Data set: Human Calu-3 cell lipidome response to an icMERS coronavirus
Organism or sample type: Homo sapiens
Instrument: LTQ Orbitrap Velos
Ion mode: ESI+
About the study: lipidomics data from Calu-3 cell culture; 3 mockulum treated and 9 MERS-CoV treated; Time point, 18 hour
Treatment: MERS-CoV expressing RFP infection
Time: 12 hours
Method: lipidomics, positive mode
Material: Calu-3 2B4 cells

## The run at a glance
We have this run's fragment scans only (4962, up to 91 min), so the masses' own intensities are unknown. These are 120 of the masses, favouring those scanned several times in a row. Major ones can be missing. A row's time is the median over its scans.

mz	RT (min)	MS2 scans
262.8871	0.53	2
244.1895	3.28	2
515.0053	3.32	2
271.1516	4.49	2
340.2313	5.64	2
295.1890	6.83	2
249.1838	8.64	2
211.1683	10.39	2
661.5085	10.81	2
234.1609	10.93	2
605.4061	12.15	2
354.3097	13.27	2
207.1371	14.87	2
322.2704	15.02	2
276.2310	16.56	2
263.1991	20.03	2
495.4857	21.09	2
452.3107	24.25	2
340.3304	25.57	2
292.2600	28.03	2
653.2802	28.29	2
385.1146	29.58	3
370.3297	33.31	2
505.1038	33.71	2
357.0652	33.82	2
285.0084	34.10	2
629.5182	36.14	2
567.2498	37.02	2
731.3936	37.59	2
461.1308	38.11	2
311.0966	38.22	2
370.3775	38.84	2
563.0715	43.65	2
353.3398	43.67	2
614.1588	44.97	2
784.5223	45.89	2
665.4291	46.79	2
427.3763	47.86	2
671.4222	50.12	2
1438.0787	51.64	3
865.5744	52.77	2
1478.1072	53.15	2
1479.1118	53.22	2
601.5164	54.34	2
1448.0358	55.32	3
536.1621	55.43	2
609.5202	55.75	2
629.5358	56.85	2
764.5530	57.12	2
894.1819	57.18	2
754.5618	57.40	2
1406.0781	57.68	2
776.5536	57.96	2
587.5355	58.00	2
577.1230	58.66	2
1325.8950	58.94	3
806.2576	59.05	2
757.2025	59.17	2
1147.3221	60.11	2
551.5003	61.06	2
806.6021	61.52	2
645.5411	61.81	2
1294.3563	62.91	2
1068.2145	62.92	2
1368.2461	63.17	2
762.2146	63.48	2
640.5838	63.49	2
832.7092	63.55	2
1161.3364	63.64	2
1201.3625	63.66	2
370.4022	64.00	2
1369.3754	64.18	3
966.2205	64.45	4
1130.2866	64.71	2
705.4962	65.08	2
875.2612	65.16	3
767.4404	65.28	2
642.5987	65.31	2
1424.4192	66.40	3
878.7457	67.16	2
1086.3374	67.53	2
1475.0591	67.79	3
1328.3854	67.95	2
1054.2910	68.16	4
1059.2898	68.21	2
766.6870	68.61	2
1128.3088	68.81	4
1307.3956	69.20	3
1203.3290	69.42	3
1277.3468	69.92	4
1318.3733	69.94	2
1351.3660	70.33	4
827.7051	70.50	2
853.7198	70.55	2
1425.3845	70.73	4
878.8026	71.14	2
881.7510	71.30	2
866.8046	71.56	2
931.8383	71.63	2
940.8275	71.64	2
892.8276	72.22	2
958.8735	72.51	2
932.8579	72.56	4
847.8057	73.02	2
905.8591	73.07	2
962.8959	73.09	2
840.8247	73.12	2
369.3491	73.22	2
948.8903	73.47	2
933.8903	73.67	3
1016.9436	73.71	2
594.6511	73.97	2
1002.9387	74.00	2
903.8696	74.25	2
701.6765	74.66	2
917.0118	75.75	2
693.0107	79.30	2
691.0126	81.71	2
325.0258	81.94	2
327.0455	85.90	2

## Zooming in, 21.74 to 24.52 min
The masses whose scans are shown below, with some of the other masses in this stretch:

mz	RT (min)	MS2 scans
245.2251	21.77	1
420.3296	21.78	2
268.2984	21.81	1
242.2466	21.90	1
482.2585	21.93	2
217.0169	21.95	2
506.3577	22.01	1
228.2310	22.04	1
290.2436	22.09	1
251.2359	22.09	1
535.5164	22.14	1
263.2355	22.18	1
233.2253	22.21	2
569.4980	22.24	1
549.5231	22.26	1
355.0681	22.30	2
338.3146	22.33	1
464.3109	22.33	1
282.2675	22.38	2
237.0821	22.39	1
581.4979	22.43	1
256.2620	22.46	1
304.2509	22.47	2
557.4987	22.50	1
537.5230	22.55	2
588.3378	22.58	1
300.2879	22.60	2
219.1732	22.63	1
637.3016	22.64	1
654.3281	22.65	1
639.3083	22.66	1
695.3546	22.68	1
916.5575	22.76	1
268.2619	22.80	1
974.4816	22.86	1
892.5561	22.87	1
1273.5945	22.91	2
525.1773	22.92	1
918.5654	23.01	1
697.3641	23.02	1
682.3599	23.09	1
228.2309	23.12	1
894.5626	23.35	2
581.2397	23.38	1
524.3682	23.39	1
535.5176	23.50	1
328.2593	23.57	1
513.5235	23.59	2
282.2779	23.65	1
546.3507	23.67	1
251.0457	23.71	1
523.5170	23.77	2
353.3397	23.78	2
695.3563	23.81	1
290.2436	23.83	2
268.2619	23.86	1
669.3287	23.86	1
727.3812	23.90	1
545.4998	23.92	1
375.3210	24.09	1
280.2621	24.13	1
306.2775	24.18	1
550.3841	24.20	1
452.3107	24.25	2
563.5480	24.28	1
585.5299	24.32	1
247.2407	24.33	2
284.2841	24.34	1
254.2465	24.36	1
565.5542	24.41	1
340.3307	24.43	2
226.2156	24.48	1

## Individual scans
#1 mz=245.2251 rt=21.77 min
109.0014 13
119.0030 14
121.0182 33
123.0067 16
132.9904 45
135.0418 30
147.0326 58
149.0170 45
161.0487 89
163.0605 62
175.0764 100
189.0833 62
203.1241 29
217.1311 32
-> Ion formula probably C18H29+. Possibly formed in the source. Some main peaks are unassigned, so the spectrum may be mixed.

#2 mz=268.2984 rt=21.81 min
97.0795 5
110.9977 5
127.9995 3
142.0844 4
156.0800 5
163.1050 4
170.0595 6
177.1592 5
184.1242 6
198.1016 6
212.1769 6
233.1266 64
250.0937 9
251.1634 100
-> Ion formula probably C18H38N+. Some main peaks are unassigned, so the spectrum may be mixed.

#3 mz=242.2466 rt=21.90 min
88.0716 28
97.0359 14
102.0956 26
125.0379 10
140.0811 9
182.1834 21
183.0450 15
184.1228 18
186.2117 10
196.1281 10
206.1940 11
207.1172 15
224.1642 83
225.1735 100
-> No confident formula. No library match.

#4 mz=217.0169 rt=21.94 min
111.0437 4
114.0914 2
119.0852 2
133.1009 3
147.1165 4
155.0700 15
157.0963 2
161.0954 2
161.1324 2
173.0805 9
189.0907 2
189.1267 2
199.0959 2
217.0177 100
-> Fragments with one fitting formula: 111.0437 C6H7O2+. No confident formula. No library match.

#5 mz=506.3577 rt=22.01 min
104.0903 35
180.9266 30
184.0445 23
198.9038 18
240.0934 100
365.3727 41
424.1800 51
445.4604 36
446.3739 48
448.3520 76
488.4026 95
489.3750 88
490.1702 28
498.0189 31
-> Ion formula probably C26H53NO6P+.

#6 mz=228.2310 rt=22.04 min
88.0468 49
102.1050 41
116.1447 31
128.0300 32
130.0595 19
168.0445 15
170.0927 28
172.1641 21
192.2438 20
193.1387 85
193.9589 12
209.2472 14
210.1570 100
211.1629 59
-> Ion formula probably C14H30NO+. This scan alone may not settle the call. Some main peaks are unassigned, so the spectrum may be mixed.

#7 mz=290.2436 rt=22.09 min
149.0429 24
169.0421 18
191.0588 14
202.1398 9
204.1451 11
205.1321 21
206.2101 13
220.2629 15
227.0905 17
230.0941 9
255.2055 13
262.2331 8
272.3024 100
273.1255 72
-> Composition C17H33NNaO+; not identified further. Another ion of the same compound would help confirm this. Some main peaks are unassigned, so the spectrum may be mixed.

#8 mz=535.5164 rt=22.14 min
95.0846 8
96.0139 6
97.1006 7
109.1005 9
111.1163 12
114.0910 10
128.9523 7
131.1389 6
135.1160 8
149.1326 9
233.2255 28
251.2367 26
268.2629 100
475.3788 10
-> Ion formula probably C34H67N2O2+.
Assigned peaks: 95.0846: C7H11+; 97.1006: C7H13+; 109.1005: C8H13+; 111.1163: C8H15+; 114.0910: C6H12NO+; 135.1160: C10H15+; 149.1326: C11H17+; 233.2255: C17H29+; 251.2367: C17H31O+; 268.2629: C17H34NO+

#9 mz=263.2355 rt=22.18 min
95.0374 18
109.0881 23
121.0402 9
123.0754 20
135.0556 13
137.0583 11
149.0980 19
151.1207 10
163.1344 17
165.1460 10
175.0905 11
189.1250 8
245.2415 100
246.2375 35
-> Composition C18H31O+; not identified further. This scan alone may not settle the call. Some main peaks are unassigned, so the spectrum may be mixed.

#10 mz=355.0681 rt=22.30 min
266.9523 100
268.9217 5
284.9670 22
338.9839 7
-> Likely inorganic or metal-containing ion.

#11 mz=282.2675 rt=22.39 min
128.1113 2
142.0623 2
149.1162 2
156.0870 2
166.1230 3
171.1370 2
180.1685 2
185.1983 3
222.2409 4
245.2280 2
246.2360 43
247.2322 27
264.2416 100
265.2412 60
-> Losses from the precursor: NH3 to 265.2412, H2O + NH3 to 247.2322. No confident formula. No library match.

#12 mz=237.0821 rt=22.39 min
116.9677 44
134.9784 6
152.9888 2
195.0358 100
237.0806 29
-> Likely inorganic or metal-containing ion.

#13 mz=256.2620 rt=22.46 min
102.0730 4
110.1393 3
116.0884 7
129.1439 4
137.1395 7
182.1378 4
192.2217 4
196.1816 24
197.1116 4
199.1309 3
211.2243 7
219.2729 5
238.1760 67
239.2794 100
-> Ion formula probably C16H34NO+. This scan alone may not settle the call. Some main peaks are unassigned, so the spectrum may be mixed.

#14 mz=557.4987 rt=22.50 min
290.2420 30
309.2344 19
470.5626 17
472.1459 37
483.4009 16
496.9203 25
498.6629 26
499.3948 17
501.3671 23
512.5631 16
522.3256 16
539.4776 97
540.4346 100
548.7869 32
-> Composition C34H66N2NaO2+; not identified further. Another ion of the same compound would help confirm this. Some main peaks are unassigned, so the spectrum may be mixed.

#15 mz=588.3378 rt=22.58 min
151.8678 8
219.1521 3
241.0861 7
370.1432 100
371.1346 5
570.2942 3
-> Ion formula probably C33H47N3NaO5+. This scan alone may not settle the call.

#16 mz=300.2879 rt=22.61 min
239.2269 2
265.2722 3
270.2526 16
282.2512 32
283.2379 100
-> Ion formula probably C18H38NO2+. Some main peaks are unassigned, so the spectrum may be mixed.

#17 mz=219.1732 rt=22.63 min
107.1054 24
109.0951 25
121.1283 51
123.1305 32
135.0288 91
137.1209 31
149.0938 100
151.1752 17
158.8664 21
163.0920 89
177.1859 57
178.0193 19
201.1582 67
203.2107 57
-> Ion formula probably C15H23O+. This scan alone may not settle the call. Some main peaks are unassigned, so the spectrum may be mixed.

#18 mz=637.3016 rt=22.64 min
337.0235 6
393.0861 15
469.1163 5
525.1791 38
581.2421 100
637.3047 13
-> Ion formula probably C33H51O8P2+. Another ion of the same compound would help confirm this.
Assigned peaks: 337.0235: C11H15O8P2+; 393.0861: C15H23O8P2+; 469.1163: C21H27O8P2+; 525.1791: C25H35O8P2+; 581.2421: C29H43O8P2+ (C4H8 lost); 637.3047: C33H51O8P2+ precursor

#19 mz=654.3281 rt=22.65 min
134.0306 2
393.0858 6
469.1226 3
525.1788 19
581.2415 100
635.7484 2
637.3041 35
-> Ion formula probably C33H54NO8P2+.
Assigned peaks: 393.0858: C15H23O8P2+; 525.1788: C25H35O8P2+; 581.2415: C29H43O8P2+ (C4H11N lost); 637.3041: C33H51O8P2+ (NH3 lost)
Possible structures for C33H50O8P2 [M+NH4]+ (probability): CC(C)(C)c1ccc(OP2(=O)OCC3(CO2)COP(=O)(Oc2ccc(C(C)(C)C)cc2C(C)(C)C)OC3)c(C(C)(C)C)c1: 0.33; something else: 0.67

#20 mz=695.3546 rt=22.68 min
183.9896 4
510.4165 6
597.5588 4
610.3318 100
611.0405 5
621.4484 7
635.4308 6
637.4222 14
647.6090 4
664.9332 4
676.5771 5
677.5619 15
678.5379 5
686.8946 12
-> Ion formula probably C35H57N2O8P2+. Another ion of the same compound would help confirm this.

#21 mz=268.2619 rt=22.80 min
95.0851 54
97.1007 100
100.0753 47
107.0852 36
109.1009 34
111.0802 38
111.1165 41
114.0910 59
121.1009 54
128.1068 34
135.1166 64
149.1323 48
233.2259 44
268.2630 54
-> Probably FA 17:1 amide, C17H33NO, as [M+H]+.
Assigned peaks: 95.0851: C7H11+; 97.1007: C7H13+; 100.0753: C5H10NO+; 107.0852: C8H11+; 109.1009: C8H13+; 111.0802: C7H11O+; 111.1165: C8H15+; 114.0910: C6H12NO+; 121.1009: C9H13+; 128.1068: C7H14NO+; 135.1166: C10H15+; 233.2259: C17H29+ (H2O + NH3 lost); 268.2630: C17H34NO+ precursor

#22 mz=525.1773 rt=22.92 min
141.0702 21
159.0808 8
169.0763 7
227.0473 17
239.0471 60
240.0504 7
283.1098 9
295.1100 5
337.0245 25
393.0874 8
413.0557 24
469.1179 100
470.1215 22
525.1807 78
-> C25H35O8P2+; most likely C25H34O8P2 as [M+H]+. No structure assigned.
Assigned peaks: 141.0702: C11H9+; 159.0808: C11H11O+; 227.0473: C10H12O4P+; 239.0471: C11H12O4P+; 283.1098: C14H20O4P+; 295.1100: C15H20O4P+; 337.0245: C11H15O8P2+; 393.0874: C22H18O5P+; 413.0557: C17H19O8P2+; 469.1179: C21H27O8P2+ (C4H8 lost); 525.1807: C25H35O8P2+ precursor
Possible structures for C25H34O8P2 [M+H]+ (probability): CC(C)(C)c1ccc(OP2(=O)OCC3(CO2)COP(=O)(Oc2ccc(C(C)(C)C)cc2)OC3)cc1 (in silico): 0.12; CC(C)(C)c1ccccc1OP1(=O)OCC2(CO1)COP(=O)(Oc1ccccc1C(C)(C)C)OC2 (in silico): 0.05; something else: 0.83

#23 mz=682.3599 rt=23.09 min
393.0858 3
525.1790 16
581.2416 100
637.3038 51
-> Losses from the precursor: C2H7N to 637.3038. Formula candidates: C31H56NO15+ 0.69. Assuming C31H56NO15+: fragments: 637.3038 C29H49O15+, 581.2416 C25H41O15+, 525.1790 C21H33O15+. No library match.

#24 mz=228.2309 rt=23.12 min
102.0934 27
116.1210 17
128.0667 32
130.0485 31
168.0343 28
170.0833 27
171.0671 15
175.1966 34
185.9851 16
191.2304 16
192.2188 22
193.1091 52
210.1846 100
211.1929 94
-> Ion formula probably C14H30NO+. This scan alone may not settle the call. Some main peaks are unassigned, so the spectrum may be mixed.

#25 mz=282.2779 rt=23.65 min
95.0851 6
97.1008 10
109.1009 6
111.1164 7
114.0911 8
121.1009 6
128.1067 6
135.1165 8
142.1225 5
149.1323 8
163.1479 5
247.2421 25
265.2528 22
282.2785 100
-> FA 18:1 amide, C18H35NO, [M+H]+ (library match). The chain is known only by its carbons and double bonds.
Assigned peaks: 95.0851: C7H11+; 97.1008: C7H13+; 109.1009: C8H13+; 111.1164: C8H15+; 114.0911: C6H12NO+; 121.1009: C9H13+; 128.1067: C7H14NO+; 135.1165: C10H15+; 142.1225: C8H16NO+; 149.1323: C11H17+; 247.2421: C18H31+ (H2O + NH3 lost); 265.2528: C18H33O+ (NH3 lost); 282.2785: C18H36NO+ precursor

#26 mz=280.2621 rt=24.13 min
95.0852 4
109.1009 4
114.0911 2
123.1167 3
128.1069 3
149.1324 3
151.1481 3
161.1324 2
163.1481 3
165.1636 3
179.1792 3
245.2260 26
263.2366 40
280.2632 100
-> Composition C18H34NO+; not identified further. Likely class: Fatty Acyls.
Assigned peaks: 95.0852: C7H11+; 109.1009: C8H13+; 114.0911: C6H12NO+; 123.1167: C9H15+; 128.1069: C7H14NO+; 149.1324: C11H17+; 151.1481: C11H19+; 163.1481: C12H19+; 165.1636: C12H21+; 179.1792: C13H23+; 245.2260: C18H29+ (H2O + NH3 lost); 263.2366: C18H31O+ (NH3 lost); 280.2632: C18H34NO+ precursor

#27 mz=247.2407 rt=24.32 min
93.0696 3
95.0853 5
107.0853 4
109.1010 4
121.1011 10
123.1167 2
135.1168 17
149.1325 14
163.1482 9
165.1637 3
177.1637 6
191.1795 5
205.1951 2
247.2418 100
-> Composition C18H31+; not identified further.
Assigned peaks: 93.0696: C7H9+; 95.0853: C7H11+; 107.0853: C8H11+; 109.1010: C8H13+; 121.1011: C9H13+; 123.1167: C9H15+; 135.1168: C10H15+; 149.1325: C11H17+ (C7H14 lost); 163.1482: C12H19+ (C6H12 lost); 165.1637: C12H21+ (C6H10 lost); 177.1637: C13H21+ (C5H10 lost); 191.1795: C14H23+ (C4H8 lost); 205.1951: C15H25+ (C3H6 lost); 247.2418: C18H31+ precursor

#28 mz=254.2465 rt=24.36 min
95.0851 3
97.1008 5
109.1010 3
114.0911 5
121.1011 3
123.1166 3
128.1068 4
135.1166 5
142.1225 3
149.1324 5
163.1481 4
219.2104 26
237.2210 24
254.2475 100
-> C16H32NO+; most likely C16H31NO as [M+H]+. No structure assigned. Likely class: Fatty Acyls.
Assigned peaks: 95.0851: C7H11+; 97.1008: C7H13+; 109.1010: C8H13+; 114.0911: C6H12NO+; 121.1011: C9H13+; 123.1166: C9H15+; 128.1068: C7H14NO+; 135.1166: C10H15+; 142.1225: C8H16NO+; 219.2104: C16H27+ (H2O + NH3 lost); 237.2210: C16H29O+ (NH3 lost); 254.2475: C16H32NO+ precursor

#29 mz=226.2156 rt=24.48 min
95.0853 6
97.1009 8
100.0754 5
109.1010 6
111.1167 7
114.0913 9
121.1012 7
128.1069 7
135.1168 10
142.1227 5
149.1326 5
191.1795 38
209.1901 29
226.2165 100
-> Composition C14H28NO+; not identified further. Likely class: Fatty Acyls.
Assigned peaks: 95.0853: C7H11+; 97.1009: C7H13+; 100.0754: C5H10NO+; 109.1010: C8H13+; 111.1167: C8H15+; 114.0913: C6H12NO+; 121.1012: C9H13+; 128.1069: C7H14NO+ (C7H14 lost); 142.1227: C8H16NO+ (C6H12 lost); 149.1326: C11H17+; 191.1795: C14H23+ (H2O + NH3 lost); 209.1901: C14H25O+ (NH3 lost); 226.2165: C14H28NO+ precursor

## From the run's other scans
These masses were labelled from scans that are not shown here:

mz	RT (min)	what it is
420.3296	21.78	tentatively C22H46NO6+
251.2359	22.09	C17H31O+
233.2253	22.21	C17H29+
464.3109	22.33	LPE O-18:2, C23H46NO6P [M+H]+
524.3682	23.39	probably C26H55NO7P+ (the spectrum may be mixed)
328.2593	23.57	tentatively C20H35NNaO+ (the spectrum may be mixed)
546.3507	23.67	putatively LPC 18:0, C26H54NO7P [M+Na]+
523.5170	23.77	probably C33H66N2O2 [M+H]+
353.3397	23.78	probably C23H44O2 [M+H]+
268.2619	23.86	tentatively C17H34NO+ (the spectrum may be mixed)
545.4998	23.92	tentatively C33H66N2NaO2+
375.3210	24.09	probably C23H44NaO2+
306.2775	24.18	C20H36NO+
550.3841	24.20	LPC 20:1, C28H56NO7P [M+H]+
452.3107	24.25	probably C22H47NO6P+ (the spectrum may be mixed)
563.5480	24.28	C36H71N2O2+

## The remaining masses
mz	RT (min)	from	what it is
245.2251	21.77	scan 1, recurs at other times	tentatively C18H29+ (the spectrum may be mixed) (perhaps background, or a peak's tail)
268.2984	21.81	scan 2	tentatively C18H38N+ (the spectrum may be mixed)
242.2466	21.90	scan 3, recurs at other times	no label (perhaps background, or a peak's tail)
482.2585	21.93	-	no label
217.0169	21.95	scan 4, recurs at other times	no label (perhaps background, or a peak's tail)
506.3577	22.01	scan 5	tentatively C26H53NO6P+
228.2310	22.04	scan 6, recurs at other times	tentatively C14H30NO+ (the spectrum may be mixed) (perhaps background, or a peak's tail)
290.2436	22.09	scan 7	probably C17H33NNaO+ (the spectrum may be mixed)
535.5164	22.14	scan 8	tentatively C34H67N2O2+
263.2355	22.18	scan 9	probably C18H31O+ (the spectrum may be mixed)
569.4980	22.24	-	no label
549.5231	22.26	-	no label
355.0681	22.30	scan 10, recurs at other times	probably an inorganic or metal-containing ion (perhaps background, or a peak's tail)
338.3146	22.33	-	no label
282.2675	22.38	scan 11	no label
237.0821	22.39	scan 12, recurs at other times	probably an inorganic or metal-containing ion (perhaps background, or a peak's tail)
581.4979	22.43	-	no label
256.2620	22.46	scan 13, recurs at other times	tentatively C16H34NO+ (the spectrum may be mixed) (perhaps background, or a peak's tail)
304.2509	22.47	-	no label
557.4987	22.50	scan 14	probably C34H66N2NaO2+ (the spectrum may be mixed)
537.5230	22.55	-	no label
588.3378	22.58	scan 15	tentatively C33H47N3NaO5+
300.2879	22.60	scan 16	tentatively C18H38NO2+ (the spectrum may be mixed)
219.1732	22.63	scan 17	tentatively C15H23O+ (the spectrum may be mixed)
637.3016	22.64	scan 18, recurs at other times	tentatively C33H51O8P2+ (perhaps background, or a peak's tail)
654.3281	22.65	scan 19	tentatively C33H54NO8P2+
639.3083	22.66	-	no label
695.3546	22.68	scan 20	tentatively C35H57N2O8P2+
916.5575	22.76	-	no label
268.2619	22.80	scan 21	likely FA 17:1 amide, C17H33NO [M+H]+, usually a lab contaminant
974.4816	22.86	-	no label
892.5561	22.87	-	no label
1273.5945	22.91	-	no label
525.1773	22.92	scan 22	probably C25H34O8P2 [M+H]+
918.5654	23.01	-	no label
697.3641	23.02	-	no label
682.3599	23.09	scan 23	no label
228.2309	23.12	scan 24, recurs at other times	tentatively C14H30NO+ (the spectrum may be mixed) (perhaps background, or a peak's tail)
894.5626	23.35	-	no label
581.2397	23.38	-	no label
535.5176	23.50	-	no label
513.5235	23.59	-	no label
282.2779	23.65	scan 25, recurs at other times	putatively FA 18:1 amide, C18H35NO [M+H]+, usually a lab contaminant (perhaps background, or a peak's tail)
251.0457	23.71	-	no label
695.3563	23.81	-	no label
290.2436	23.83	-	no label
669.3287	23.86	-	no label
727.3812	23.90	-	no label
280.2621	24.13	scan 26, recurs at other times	C18H34NO+ (perhaps background, or a peak's tail)
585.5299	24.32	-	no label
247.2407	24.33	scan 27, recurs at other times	C18H31+ (perhaps background, or a peak's tail)
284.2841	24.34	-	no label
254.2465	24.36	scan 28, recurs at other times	probably C16H31NO [M+H]+ (perhaps background, or a peak's tail)
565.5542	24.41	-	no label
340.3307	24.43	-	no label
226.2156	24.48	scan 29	C14H28NO+